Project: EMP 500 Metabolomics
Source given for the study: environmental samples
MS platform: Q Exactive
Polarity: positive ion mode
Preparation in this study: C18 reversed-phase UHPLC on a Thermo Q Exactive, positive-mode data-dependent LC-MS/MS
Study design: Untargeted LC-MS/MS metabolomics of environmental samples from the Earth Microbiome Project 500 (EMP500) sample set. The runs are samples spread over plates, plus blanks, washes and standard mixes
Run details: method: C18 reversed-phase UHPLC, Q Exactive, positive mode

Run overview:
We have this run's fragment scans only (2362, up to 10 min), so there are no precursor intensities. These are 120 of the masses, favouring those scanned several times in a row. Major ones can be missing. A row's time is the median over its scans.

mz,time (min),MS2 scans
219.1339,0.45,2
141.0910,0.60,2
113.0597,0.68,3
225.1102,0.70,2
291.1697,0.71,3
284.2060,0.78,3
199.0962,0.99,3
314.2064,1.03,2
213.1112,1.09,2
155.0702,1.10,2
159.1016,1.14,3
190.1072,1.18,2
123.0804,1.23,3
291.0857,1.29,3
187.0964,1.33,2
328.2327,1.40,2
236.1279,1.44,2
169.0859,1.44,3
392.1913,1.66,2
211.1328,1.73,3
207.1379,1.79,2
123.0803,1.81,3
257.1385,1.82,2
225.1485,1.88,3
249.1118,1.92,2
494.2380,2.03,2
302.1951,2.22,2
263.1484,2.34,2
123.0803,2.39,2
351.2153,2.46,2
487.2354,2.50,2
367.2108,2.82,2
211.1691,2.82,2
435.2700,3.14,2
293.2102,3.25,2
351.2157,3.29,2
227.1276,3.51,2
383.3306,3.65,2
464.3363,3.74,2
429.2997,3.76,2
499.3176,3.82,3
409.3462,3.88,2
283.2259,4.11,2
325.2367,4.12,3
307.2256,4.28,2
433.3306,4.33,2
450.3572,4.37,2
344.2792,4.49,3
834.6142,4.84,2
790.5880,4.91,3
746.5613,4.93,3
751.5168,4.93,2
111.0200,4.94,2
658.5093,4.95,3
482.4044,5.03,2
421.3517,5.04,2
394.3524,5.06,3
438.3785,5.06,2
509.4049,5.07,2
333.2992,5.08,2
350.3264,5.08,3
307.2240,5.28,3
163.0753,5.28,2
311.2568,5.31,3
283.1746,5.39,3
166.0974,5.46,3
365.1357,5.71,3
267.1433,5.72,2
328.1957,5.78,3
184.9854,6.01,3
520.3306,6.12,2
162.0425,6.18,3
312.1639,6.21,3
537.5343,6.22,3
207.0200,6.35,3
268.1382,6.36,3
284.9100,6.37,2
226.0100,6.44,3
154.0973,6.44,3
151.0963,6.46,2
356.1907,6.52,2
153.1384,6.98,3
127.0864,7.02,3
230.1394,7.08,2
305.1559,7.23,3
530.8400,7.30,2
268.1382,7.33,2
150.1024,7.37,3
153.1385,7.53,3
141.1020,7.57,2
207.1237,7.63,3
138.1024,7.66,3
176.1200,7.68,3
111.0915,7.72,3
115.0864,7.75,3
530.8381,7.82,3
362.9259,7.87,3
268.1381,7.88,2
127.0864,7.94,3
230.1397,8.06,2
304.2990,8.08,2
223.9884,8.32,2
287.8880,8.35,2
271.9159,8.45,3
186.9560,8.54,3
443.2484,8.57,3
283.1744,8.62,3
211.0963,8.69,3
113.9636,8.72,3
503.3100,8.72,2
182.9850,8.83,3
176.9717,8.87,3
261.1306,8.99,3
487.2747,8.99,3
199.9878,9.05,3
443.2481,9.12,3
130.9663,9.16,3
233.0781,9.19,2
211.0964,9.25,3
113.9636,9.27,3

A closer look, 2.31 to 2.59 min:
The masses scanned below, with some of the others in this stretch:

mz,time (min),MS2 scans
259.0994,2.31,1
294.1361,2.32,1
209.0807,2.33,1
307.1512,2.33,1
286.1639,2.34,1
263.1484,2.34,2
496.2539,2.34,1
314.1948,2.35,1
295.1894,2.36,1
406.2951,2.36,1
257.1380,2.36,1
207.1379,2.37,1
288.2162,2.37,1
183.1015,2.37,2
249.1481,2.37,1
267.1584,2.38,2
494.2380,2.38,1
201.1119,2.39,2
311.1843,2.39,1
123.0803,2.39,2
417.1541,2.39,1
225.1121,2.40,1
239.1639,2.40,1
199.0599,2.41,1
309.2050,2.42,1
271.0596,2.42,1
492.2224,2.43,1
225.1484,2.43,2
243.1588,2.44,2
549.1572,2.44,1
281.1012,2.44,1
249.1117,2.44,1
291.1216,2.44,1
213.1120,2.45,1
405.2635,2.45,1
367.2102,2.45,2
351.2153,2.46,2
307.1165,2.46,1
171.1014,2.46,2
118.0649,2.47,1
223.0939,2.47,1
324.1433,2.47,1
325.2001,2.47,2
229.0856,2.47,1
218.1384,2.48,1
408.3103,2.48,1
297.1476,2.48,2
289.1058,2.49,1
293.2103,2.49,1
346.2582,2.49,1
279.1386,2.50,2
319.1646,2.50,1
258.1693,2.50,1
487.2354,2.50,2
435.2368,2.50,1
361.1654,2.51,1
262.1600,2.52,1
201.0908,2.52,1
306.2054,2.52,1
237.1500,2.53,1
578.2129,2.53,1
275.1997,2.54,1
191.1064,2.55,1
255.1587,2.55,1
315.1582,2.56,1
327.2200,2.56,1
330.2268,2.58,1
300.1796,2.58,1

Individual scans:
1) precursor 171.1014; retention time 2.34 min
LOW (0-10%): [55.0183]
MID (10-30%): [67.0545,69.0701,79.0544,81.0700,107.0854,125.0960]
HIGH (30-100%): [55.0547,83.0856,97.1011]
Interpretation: Ion formula C9H15O3+; adduct and structure open. Class: Lactones.
Fragment ions: 125.0960 = C8H13O+ (loss of CH2O2); 107.0854 = C8H11+ (loss of CH2O2 + H2O); 97.1011 = C7H13+ (loss of C2H2O3); 83.0856 = C6H11+ (loss of C3H4O3); 81.0700 = C6H9+ (loss of C3H6O3); 79.0544 = C6H7+ (loss of C3H8O3); 69.0701 = C5H9+; 67.0545 = C5H7+; 55.0547 = C4H7+; 55.0183 = C3H3O+

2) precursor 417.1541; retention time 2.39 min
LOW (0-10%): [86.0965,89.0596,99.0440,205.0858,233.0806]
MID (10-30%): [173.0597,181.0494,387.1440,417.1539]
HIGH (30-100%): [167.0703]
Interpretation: Tentatively Ciwujiatone, COc1cc(C(=O)C2COC(c3cc(OC)c(O)c(OC)c3)C2CO)cc(OC)c1O (C22H26O9, [M+H-H2O]+).
Possible structures for C22H26O9 [M+H-H2O]+ (probability): Ciwujiatone, COc1cc(C(=O)C2COC(c3cc(OC)c(O)c(OC)c3)C2CO)cc(OC)c1O: 52%; COc1cc(C2OCC3C2COC3(O)c2cc(OC)c(O)c(OC)c2)cc(OC)c1O (in silico): 3%; other: 45%
Fragment ions: 417.1539 = precursor; 387.1440 = C21H23O7+ (loss of CH2O); 233.0806 = C13H13O4+; 205.0858 = C12H13O3+; 181.0494 = C9H9O4+; 173.0597 = C11H9O2+; 167.0703 = C9H11O3+; 99.0440 = C5H7O2+; 89.0596 = C4H9O2+

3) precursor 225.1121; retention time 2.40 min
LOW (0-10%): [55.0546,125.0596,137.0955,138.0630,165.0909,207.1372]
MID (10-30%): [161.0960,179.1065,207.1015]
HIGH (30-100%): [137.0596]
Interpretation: Ion formula C12H17O4+; adduct and structure open.
Fragment ions: 207.1015 = C12H15O3+ (loss of H2O); 179.1065 = C11H15O2+ (loss of CH2O2); 161.0960 = C11H13O+ (loss of CH2O2 + H2O); 137.0955 = C9H13O+ (loss of C3H4O3); 137.0596 = C8H9O2+ (loss of C4H8O2)

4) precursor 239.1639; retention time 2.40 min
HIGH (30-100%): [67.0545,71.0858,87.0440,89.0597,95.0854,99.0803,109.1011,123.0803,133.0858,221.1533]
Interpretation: Ion formula C14H23O3+; adduct and structure open.
Fragment ions: 221.1533 = C14H21O2+ (loss of H2O); 123.0803 = C8H11O+; 109.1011 = C8H13+; 99.0803 = C6H11O+; 95.0854 = C7H11+; 87.0440 = C4H7O2+; 71.0858 = C5H11+; 67.0545 = C5H7+

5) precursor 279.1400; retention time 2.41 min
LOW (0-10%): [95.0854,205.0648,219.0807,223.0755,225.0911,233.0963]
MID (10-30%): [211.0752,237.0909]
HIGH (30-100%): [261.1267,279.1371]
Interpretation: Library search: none. No confident formula. By mass alone: 95.0854 C7H11+.

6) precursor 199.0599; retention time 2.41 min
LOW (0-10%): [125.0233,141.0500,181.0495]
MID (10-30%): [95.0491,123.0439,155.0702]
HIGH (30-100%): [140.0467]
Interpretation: Neutral formula C9H10O5 ([M+H]+); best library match Syringic acid, SMILES COc1cc(C(=O)O)cc(OC)c1O.
Fragment ions: 181.0495 = C9H9O4+ (loss of H2O); 155.0702 = C8H11O3+ (loss of CO2); 140.0467 = C7H8O3+•; 125.0233 = C6H5O3+ (loss of C3H6O2); 123.0439 = C7H7O2+ (loss of C2H4O3); 95.0491 = C6H7O+

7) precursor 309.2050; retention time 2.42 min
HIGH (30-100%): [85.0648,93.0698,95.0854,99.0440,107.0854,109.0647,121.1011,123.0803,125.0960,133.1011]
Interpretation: Ion formula C18H29O4+; adduct and structure open.
Fragment ions: 133.1011 = C10H13+; 125.0960 = C8H13O+; 123.0803 = C8H11O+; 121.1011 = C9H13+; 109.0647 = C7H9O+; 107.0854 = C8H11+; 99.0440 = C5H7O2+; 95.0854 = C7H11+; 93.0698 = C7H9+; 85.0648 = C5H9O+

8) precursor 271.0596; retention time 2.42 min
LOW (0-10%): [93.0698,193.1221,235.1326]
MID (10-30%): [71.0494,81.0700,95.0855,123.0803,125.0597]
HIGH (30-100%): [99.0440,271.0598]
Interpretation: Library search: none. Tentative formulas, best first: C15H11O5+ 0.65. If right, neutral C15H10O5, [M+H]+. By mass alone: 125.0597 C7H9O2+, 99.0440 C5H7O2+, 93.0698 C7H9+, 81.0700 C6H9+, 71.0494 C4H7O+.

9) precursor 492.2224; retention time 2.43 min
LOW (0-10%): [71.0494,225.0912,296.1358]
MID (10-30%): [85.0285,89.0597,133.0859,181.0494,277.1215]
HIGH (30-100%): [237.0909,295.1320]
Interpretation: Ion C25H34NO9+, likely [M+NH4]+ of C25H30O9; structure open.
Fragment ions: 295.1320 = C19H19O3+; 237.0909 = C16H13O2+; 225.0912 = C15H13O2+; 181.0494 = C9H9O4+; 133.0859 = C6H13O3+; 89.0597 = C4H9O2+; 85.0285 = C4H5O2+; 71.0494 = C4H7O+

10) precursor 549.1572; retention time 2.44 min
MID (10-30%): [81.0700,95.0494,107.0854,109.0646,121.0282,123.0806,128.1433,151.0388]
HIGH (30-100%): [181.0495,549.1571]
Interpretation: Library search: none. Tentative formulas, best first: C21H29N2O15+ 0.14. By mass alone: 128.1433 C8H18N+, 123.0806 C8H11O+, 109.0646 C7H9O+, 107.0854 C8H11+, 95.0494 C6H7O+, 81.0700 C6H9+.

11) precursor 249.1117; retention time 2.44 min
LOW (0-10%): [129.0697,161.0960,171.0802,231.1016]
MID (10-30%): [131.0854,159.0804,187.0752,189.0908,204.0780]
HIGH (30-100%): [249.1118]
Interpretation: Ion formula C14H17O4+; adduct and structure open.
Fragment ions: 249.1118 = precursor; 231.1016 = C14H15O3+ (loss of H2O); 204.0780 = C12H12O3+•; 189.0908 = C12H13O2+ (loss of C2H4O2); 187.0752 = C12H11O2+ (loss of C2H6O2); 171.0802 = C12H11O+ (loss of C2H6O3); 161.0960 = C11H13O+ (loss of C3H4O3); 159.0804 = C11H11O+ (loss of C3H6O3); 131.0854 = C10H11+; 129.0697 = C10H9+

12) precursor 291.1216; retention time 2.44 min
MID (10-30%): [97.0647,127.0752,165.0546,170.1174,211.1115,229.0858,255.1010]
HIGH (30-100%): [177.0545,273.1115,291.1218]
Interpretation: Ion formula C16H19O5+; adduct and structure open.
Possible structures for C16H18O5 [M+H]+ (probability): CC(=CCc1cc(C)c2c(c1O)C(=O)OC2)CCC(=O)O: 13%; CC(=CCc1cc2c(c(C)c1O)COC2=O)CCC(=O)O (in silico): 4%; other: 83%
Fragment ions: 291.1218 = precursor; 273.1115 = C16H17O4+ (loss of H2O); 255.1010 = C16H15O3+ (loss of 2 H2O); 229.0858 = C14H13O3+ (loss of C2H6O2); 211.1115 = C15H15O+ (loss of CH4O4); 177.0545 = C10H9O3+; 165.0546 = C9H9O3+; 127.0752 = C7H11O2+; 97.0647 = C6H9O+

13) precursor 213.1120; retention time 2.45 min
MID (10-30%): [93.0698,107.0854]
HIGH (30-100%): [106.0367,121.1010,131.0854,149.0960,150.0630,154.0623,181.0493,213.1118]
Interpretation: Ion C11H17O4+, likely [M+H]+ of C11H16O4; structure open.
Fragment ions: 213.1118 = precursor; 154.0623 = C8H10O3+•; 149.0960 = C10H13O+ (loss of CH2O2 + H2O); 131.0854 = C10H11+; 121.1010 = C9H13+ (loss of C2H4O4); 107.0854 = C8H11+; 93.0698 = C7H9+

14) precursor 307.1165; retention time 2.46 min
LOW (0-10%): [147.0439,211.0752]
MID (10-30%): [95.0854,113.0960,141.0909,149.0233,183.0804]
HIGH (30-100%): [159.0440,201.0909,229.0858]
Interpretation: Ion C16H19O6+, likely [M+H]+ of C16H18O6; structure open.
Fragment ions: 229.0858 = C14H13O3+ (loss of C2H6O3); 211.0752 = C14H11O2+; 201.0909 = C13H13O2+; 183.0804 = C13H11O+; 159.0440 = C10H7O2+; 149.0233 = C8H5O3+; 147.0439 = C9H7O2+; 141.0909 = C8H13O2+; 113.0960 = C7H13O+; 95.0854 = C7H11+

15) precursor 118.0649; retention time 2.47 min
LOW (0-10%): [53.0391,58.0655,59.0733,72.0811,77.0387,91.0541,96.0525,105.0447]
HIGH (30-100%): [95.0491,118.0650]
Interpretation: Ion formula probably C8H8N+.

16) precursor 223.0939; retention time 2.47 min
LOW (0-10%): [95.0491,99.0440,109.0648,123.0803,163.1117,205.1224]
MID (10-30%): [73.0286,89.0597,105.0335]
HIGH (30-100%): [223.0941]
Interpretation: Ion C10H16NaO4+, likely [M+Na]+ of C10H16O4; structure open.
Fragment ions: 223.0941 = precursor; 123.0803 = C8H11O+; 109.0648 = C7H9O+; 105.0335 = C7H5O+; 99.0440 = C5H7O2+; 95.0491 = C6H7O+; 89.0597 = C4H9O2+; 73.0286 = C3H5O2+

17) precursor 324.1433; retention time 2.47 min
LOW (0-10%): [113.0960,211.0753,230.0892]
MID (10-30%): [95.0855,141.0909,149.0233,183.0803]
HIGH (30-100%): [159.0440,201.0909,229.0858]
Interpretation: Appears at about the same time as scan 14, and together they fit one molecule, C16H18O6, as [M+H]+ there and [M+NH4]+ here. The ion is then C16H22NO6+.
Fragment ions: 229.0858 = C14H13O3+; 211.0753 = C14H11O2+; 201.0909 = C13H13O2+; 183.0803 = C13H11O+; 159.0440 = C10H7O2+; 149.0233 = C8H5O3+; 141.0909 = C8H13O2+; 113.0960 = C7H13O+; 95.0855 = C7H11+

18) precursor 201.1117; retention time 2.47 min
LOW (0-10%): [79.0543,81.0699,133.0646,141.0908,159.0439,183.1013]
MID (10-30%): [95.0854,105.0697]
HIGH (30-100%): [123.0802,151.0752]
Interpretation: Appears at about the same time as scan 16, and together they fit one molecule, C10H16O4, as [M+Na]+ there and [M+H]+ here. So this ion is probably C10H17O4+.
Fragment ions: 183.1013 = C10H15O3+ (loss of H2O); 151.0752 = C9H11O2+; 141.0908 = C8H13O2+ (loss of C2H4O2); 133.0646 = C9H9O+; 123.0802 = C8H11O+ (loss of C2H6O3); 105.0697 = C8H9+; 95.0854 = C7H11+; 81.0699 = C6H9+; 79.0543 = C6H7+

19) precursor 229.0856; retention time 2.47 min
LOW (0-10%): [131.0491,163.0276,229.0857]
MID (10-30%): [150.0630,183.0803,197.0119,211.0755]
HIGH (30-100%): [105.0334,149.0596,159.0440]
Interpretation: Ion formula C14H13O3+; adduct and structure open.
Fragment ions: 229.0857 = precursor; 211.0755 = C14H11O2+ (loss of H2O); 183.0803 = C13H11O+ (loss of CH2O2); 159.0440 = C10H7O2+ (loss of C4H6O); 149.0596 = C9H9O2+ (loss of C5H4O); 131.0491 = C9H7O+ (loss of C5H6O2); 105.0334 = C7H5O+

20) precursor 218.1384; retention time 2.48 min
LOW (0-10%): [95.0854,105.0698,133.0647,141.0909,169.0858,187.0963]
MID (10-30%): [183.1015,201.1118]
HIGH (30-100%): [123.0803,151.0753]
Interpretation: Appears at about the same time as scan 16, and the two masses fit one molecule, C10H16O4, as [M+Na]+ there and [M+NH4]+ here. That would make the ion C10H20NO4+.
Fragment ions: 201.1118 = C10H17O4+ (loss of NH3); 187.0963 = C9H15O4+ (loss of CH5N); 183.1015 = C10H15O3+ (loss of H2O + NH3); 169.0858 = C9H13O3+; 151.0753 = C9H11O2+; 141.0909 = C8H13O2+ (loss of C2H7NO2); 133.0647 = C9H9O+; 123.0803 = C8H11O+; 105.0698 = C8H9+; 95.0854 = C7H11+

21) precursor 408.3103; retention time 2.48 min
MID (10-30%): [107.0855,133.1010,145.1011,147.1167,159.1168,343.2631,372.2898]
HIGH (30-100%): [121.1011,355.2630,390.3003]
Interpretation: Ion C24H42NO4+, likely [M+H]+ of C24H41NO4; structure open. Class: Steroids and steroid derivatives.
Possible structures for C24H41NO4 [M+H]+ (probability): CC(CCC(=O)O)C1CCC2C3CC(N)C4(O)CC(O)CCC4(C)C3CCC12C: 19%; CC(CCC(=O)O)C1CCC2C3C(N)C(O)C4CC(O)CCC4(C)C3CCC12C (in silico): 7%; CC(CCC(=O)O)C1CCC2C3C(O)CC4CC(O)CCC4(C)C3(N)CCC12C: 4%; other: 70%
Fragment ions: 390.3003 = C24H40NO3+ (loss of H2O); 372.2898 = C24H38NO2+ (loss of 2 H2O); 355.2630 = C24H35O2+ (loss of 2 H2O + NH3); 343.2631 = C23H35O2+; 159.1168 = C12H15+; 147.1167 = C11H15+; 145.1011 = C11H13+; 133.1010 = C10H13+; 121.1011 = C9H13+; 107.0855 = C8H11+

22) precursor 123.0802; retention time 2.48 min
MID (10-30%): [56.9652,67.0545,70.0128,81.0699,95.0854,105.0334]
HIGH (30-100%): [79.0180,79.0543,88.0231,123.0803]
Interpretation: Ion C8H11O+, likely [M+H]+ of C8H10O; structure open.
Fragment ions: 123.0803 = precursor; 95.0854 = C7H11+ (loss of CO); 81.0699 = C6H9+ (loss of C2H2O); 79.0543 = C6H7+ (loss of C2H4O); 79.0180 = C5H3O+ (loss of C3H8); 67.0545 = C5H7+ (loss of C3H4O)

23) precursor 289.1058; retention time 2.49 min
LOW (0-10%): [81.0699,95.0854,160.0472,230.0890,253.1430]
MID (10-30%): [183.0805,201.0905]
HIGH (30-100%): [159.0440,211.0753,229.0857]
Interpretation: Comes out with scan 14, and together they fit one molecule, C16H18O6, as [M+H]+ there and [M+H-H2O]+ here. From this scan alone: Ion formula probably C14H18NaO5+. Another ion of the same compound would help confirm this.
Fragment ions: 229.0857 = C14H13O3+; 211.0753 = C14H11O2+; 201.0905 = C13H13O2+; 183.0805 = C13H11O+; 159.0440 = C10H7O2+

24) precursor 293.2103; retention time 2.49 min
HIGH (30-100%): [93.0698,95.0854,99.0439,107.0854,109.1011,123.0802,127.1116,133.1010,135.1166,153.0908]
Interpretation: Ion formula C18H29O3+; adduct and structure open.
Fragment ions: 153.0908 = C9H13O2+; 135.1166 = C10H15+; 133.1010 = C10H13+; 127.1116 = C8H15O+; 123.0802 = C8H11O+; 109.1011 = C8H13+; 107.0854 = C8H11+; 99.0439 = C5H7O2+; 95.0854 = C7H11+; 93.0698 = C7H9+

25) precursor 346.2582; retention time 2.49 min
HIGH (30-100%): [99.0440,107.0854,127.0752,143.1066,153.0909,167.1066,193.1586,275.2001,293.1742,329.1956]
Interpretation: Ion C18H36NO5+, likely [M+NH4]+ of C18H32O5; structure open.
Fragment ions: 275.2001 = C18H27O2+; 167.1066 = C10H15O2+; 153.0909 = C9H13O2+; 143.1066 = C8H15O2+; 127.0752 = C7H11O2+; 107.0854 = C8H11+; 99.0440 = C5H7O2+

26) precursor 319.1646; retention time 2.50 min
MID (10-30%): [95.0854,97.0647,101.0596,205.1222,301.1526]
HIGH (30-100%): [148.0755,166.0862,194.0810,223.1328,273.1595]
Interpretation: Ion C17H23N2O4+, likely [M+H]+ of C17H22N2O4; structure open.
Possible structures for C17H22N2O4 [M+H]+ (probability): CCc1c(Cc2[nH]c(C(=O)O)c(C)c2CC)[nH]c(C(=O)O)c1C: 21%; other: 79%
Fragment ions: 273.1595 = C16H21N2O2+ (loss of CH2O2); 223.1328 = C13H19O3+ (loss of C4H4N2O); 205.1222 = C13H17O2+; 194.0810 = C10H12NO3+; 166.0862 = C9H12NO2+; 148.0755 = C9H10NO+; 101.0596 = C5H9O2+; 97.0647 = C6H9O+; 95.0854 = C7H11+

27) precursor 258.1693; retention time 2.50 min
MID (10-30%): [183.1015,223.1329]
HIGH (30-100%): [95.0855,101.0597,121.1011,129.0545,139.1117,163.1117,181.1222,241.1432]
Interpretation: Ion formula C13H24NO4+; adduct and structure open.
Fragment ions: 241.1432 = C13H21O4+ (loss of NH3); 223.1329 = C13H19O3+ (loss of H2O + NH3); 183.1015 = C10H15O3+ (loss of C3H9NO); 181.1222 = C11H17O2+ (loss of C2H7NO2); 163.1117 = C11H15O+; 139.1117 = C9H15O+; 129.0545 = C6H9O3+; 121.1011 = C9H13+; 101.0597 = C5H9O2+; 95.0855 = C7H11+

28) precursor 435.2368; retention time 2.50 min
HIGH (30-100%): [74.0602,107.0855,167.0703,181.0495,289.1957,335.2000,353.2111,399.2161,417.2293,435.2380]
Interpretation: Ion C24H35O7+, likely [M+H]+ of C24H34O7; structure open.
Fragment ions: 435.2380 = precursor; 399.2161 = C24H31O5+ (loss of 2 H2O); 353.2111 = C23H29O3+; 335.2000 = C23H27O2+; 289.1957 = C22H25+; 181.0495 = C9H9O4+; 167.0703 = C9H11O3+; 107.0855 = C8H11+

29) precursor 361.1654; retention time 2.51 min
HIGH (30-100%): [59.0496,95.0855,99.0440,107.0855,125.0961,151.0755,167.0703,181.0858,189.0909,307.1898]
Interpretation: Ion formula probably C20H25O6+. This scan alone may not settle the call.
Fragment ions: 189.0909 = C12H13O2+; 181.0858 = C10H13O3+; 167.0703 = C9H11O3+; 151.0755 = C9H11O2+; 125.0961 = C8H13O+; 107.0855 = C8H11+; 99.0440 = C5H7O2+; 95.0855 = C7H11+; 59.0496 = C3H7O+

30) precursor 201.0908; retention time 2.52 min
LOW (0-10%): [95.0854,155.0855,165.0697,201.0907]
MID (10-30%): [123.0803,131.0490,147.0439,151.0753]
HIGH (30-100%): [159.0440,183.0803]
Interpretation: Ion formula C13H13O2+; adduct and structure open.
Fragment ions: 201.0907 = precursor; 183.0803 = C13H11O+ (loss of H2O); 165.0697 = C13H9+ (loss of 2 H2O); 159.0440 = C10H7O2+ (loss of C3H6); 155.0855 = C12H11+ (loss of CH2O2); 151.0753 = C9H11O2+ (loss of C4H2); 147.0439 = C9H7O2+ (loss of C4H6); 131.0490 = C9H7O+ (loss of C4H6O)

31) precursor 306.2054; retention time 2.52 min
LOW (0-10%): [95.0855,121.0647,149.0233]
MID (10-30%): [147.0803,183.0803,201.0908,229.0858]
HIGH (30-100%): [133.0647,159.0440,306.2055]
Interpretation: Ion formula C18H28NO3+; adduct and structure open.
Fragment ions: 306.2055 = precursor; 159.0440 = C10H7O2+; 149.0233 = C8H5O3+; 147.0803 = C10H11O+; 133.0647 = C9H9O+; 121.0647 = C8H9O+; 95.0855 = C7H11+

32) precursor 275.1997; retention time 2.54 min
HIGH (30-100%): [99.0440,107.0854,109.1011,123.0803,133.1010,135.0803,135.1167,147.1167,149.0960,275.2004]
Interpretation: Ion formula C18H27O2+; adduct and structure open.
Fragment ions: 275.2004 = precursor; 149.0960 = C10H13O+; 147.1167 = C11H15+; 135.1167 = C10H15+; 135.0803 = C9H11O+; 133.1010 = C10H13+; 123.0803 = C8H11O+; 109.1011 = C8H13+; 107.0854 = C8H11+; 99.0440 = C5H7O2+

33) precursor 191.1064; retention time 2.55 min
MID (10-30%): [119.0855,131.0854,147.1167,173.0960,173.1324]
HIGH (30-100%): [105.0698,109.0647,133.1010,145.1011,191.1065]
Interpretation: Ion formula C12H15O2+; adduct and structure open.
Fragment ions: 191.1065 = precursor; 173.0960 = C12H13O+ (loss of H2O); 147.1167 = C11H15+ (loss of CO2); 145.1011 = C11H13+ (loss of CH2O2); 133.1010 = C10H13+ (loss of C2H2O2); 131.0854 = C10H11+ (loss of C2H4O2); 119.0855 = C9H11+ (loss of C3H4O2); 109.0647 = C7H9O+ (loss of C5H6O); 105.0698 = C8H9+ (loss of C4H6O2)

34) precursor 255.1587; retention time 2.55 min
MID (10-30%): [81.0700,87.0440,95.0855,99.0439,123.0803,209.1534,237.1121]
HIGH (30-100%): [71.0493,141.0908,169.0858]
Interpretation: Ion formula C14H23O4+; adduct and structure open.
Fragment ions: 209.1534 = C13H21O2+ (loss of CH2O2); 169.0858 = C9H13O3+ (loss of C5H10O); 141.0908 = C8H13O2+; 123.0803 = C8H11O+; 99.0439 = C5H7O2+; 95.0855 = C7H11+; 87.0440 = C4H7O2+; 81.0700 = C6H9+; 71.0493 = C4H7O+

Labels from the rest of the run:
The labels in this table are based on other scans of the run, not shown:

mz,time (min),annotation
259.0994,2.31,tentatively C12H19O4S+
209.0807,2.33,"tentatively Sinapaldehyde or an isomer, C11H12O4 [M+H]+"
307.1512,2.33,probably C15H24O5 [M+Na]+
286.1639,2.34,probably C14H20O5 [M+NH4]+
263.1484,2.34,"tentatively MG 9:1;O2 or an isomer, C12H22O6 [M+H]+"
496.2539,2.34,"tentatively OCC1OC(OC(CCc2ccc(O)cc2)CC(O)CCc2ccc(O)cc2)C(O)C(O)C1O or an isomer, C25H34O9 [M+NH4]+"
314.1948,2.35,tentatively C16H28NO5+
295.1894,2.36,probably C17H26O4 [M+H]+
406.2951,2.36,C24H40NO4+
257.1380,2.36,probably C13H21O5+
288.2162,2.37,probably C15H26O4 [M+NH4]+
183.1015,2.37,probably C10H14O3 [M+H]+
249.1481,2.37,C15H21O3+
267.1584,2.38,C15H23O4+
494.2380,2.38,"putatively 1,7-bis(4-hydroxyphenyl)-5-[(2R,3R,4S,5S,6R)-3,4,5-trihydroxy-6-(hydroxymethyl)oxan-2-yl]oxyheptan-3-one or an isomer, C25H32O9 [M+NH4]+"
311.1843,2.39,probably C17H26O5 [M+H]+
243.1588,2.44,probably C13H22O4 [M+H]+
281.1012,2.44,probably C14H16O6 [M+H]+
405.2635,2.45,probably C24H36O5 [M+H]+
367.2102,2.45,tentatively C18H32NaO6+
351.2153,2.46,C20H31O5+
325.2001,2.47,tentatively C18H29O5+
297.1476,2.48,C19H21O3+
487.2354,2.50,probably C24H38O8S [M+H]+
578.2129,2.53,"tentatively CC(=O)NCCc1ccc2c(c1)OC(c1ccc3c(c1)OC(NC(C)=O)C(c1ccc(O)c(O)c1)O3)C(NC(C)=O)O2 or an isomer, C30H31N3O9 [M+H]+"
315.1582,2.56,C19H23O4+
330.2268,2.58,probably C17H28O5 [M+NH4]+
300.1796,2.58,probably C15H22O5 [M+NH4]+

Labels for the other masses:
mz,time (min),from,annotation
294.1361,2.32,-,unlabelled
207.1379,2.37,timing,probably [M+H-2H2O]+ of the molecule that gives 243.1588 (C13H22O4)
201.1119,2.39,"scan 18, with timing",probably [M+H]+ of the molecule that gives 223.0939 (C10H16O4)
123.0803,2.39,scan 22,probably C8H10O [M+H]+
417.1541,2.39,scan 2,"tentatively Ciwujiatone, C22H26O9 [M+H-H2O]+"
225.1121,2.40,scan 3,C12H17O4+
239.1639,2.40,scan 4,C14H23O3+
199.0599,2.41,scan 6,"putatively Syringic acid, C9H10O5 [M+H]+"
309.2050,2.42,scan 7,C18H29O4+
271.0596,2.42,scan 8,unlabelled
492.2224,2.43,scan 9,probably C25H30O9 [M+NH4]+
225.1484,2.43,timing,probably [M+H-H2O]+ of the molecule that gives 243.1588 (C13H22O4)
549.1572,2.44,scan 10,unlabelled
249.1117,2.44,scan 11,C14H17O4+
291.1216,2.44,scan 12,C16H19O5+
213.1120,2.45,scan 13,probably C11H16O4 [M+H]+
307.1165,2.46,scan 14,probably C16H18O6 [M+H]+
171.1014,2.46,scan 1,C9H15O3+
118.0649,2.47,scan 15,tentatively C8H8N+
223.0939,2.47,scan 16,probably C10H16O4 [M+Na]+
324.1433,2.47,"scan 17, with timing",probably [M+NH4]+ of the molecule that gives 307.1165 (C16H18O6)
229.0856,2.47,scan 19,C14H13O3+
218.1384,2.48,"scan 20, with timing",probably [M+NH4]+ of the molecule that gives 223.0939 (C10H16O4)
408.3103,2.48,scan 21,probably C24H41NO4 [M+H]+
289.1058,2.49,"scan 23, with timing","tentatively C14H18NaO5+, though it may just be [M+H-H2O]+ of the molecule that gives 307.1165 (C16H18O6)"
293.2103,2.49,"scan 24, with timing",probably [M+H-2H2O]+ of the molecule that gives 346.2582 (C18H32O5)
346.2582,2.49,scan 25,probably C18H32O5 [M+NH4]+
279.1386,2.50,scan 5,unlabelled
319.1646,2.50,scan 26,probably C17H22N2O4 [M+H]+
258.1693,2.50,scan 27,C13H24NO4+
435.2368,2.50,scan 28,probably C24H34O7 [M+H]+
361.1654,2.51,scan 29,tentatively C20H25O6+
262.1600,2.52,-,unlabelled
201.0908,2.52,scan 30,C13H13O2+
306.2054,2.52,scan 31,C18H28NO3+
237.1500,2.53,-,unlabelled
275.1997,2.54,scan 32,C18H27O2+
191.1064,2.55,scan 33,C12H15O2+
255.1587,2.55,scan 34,C14H23O4+
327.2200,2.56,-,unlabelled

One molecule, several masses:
- At 2.44 min, 3 masses probably come from one molecule, C13H22O4: 243.1588 [M+H]+, 225.1484 [M+H-H2O]+ and 207.1379 [M+H-2H2O]+.
- At 2.46 min, 2 masses probably come from one molecule, C16H18O6: 307.1165 [M+H]+ and 324.1433 [M+NH4]+.
- At 2.47 min, 3 masses probably come from one molecule, C10H16O4: 223.0939 [M+Na]+, 201.1119 [M+H]+ and 218.1384 [M+NH4]+.
- At 2.49 min, 2 masses probably come from one molecule, C18H32O5: 346.2582 [M+NH4]+ and 293.2103 [M+H-2H2O]+.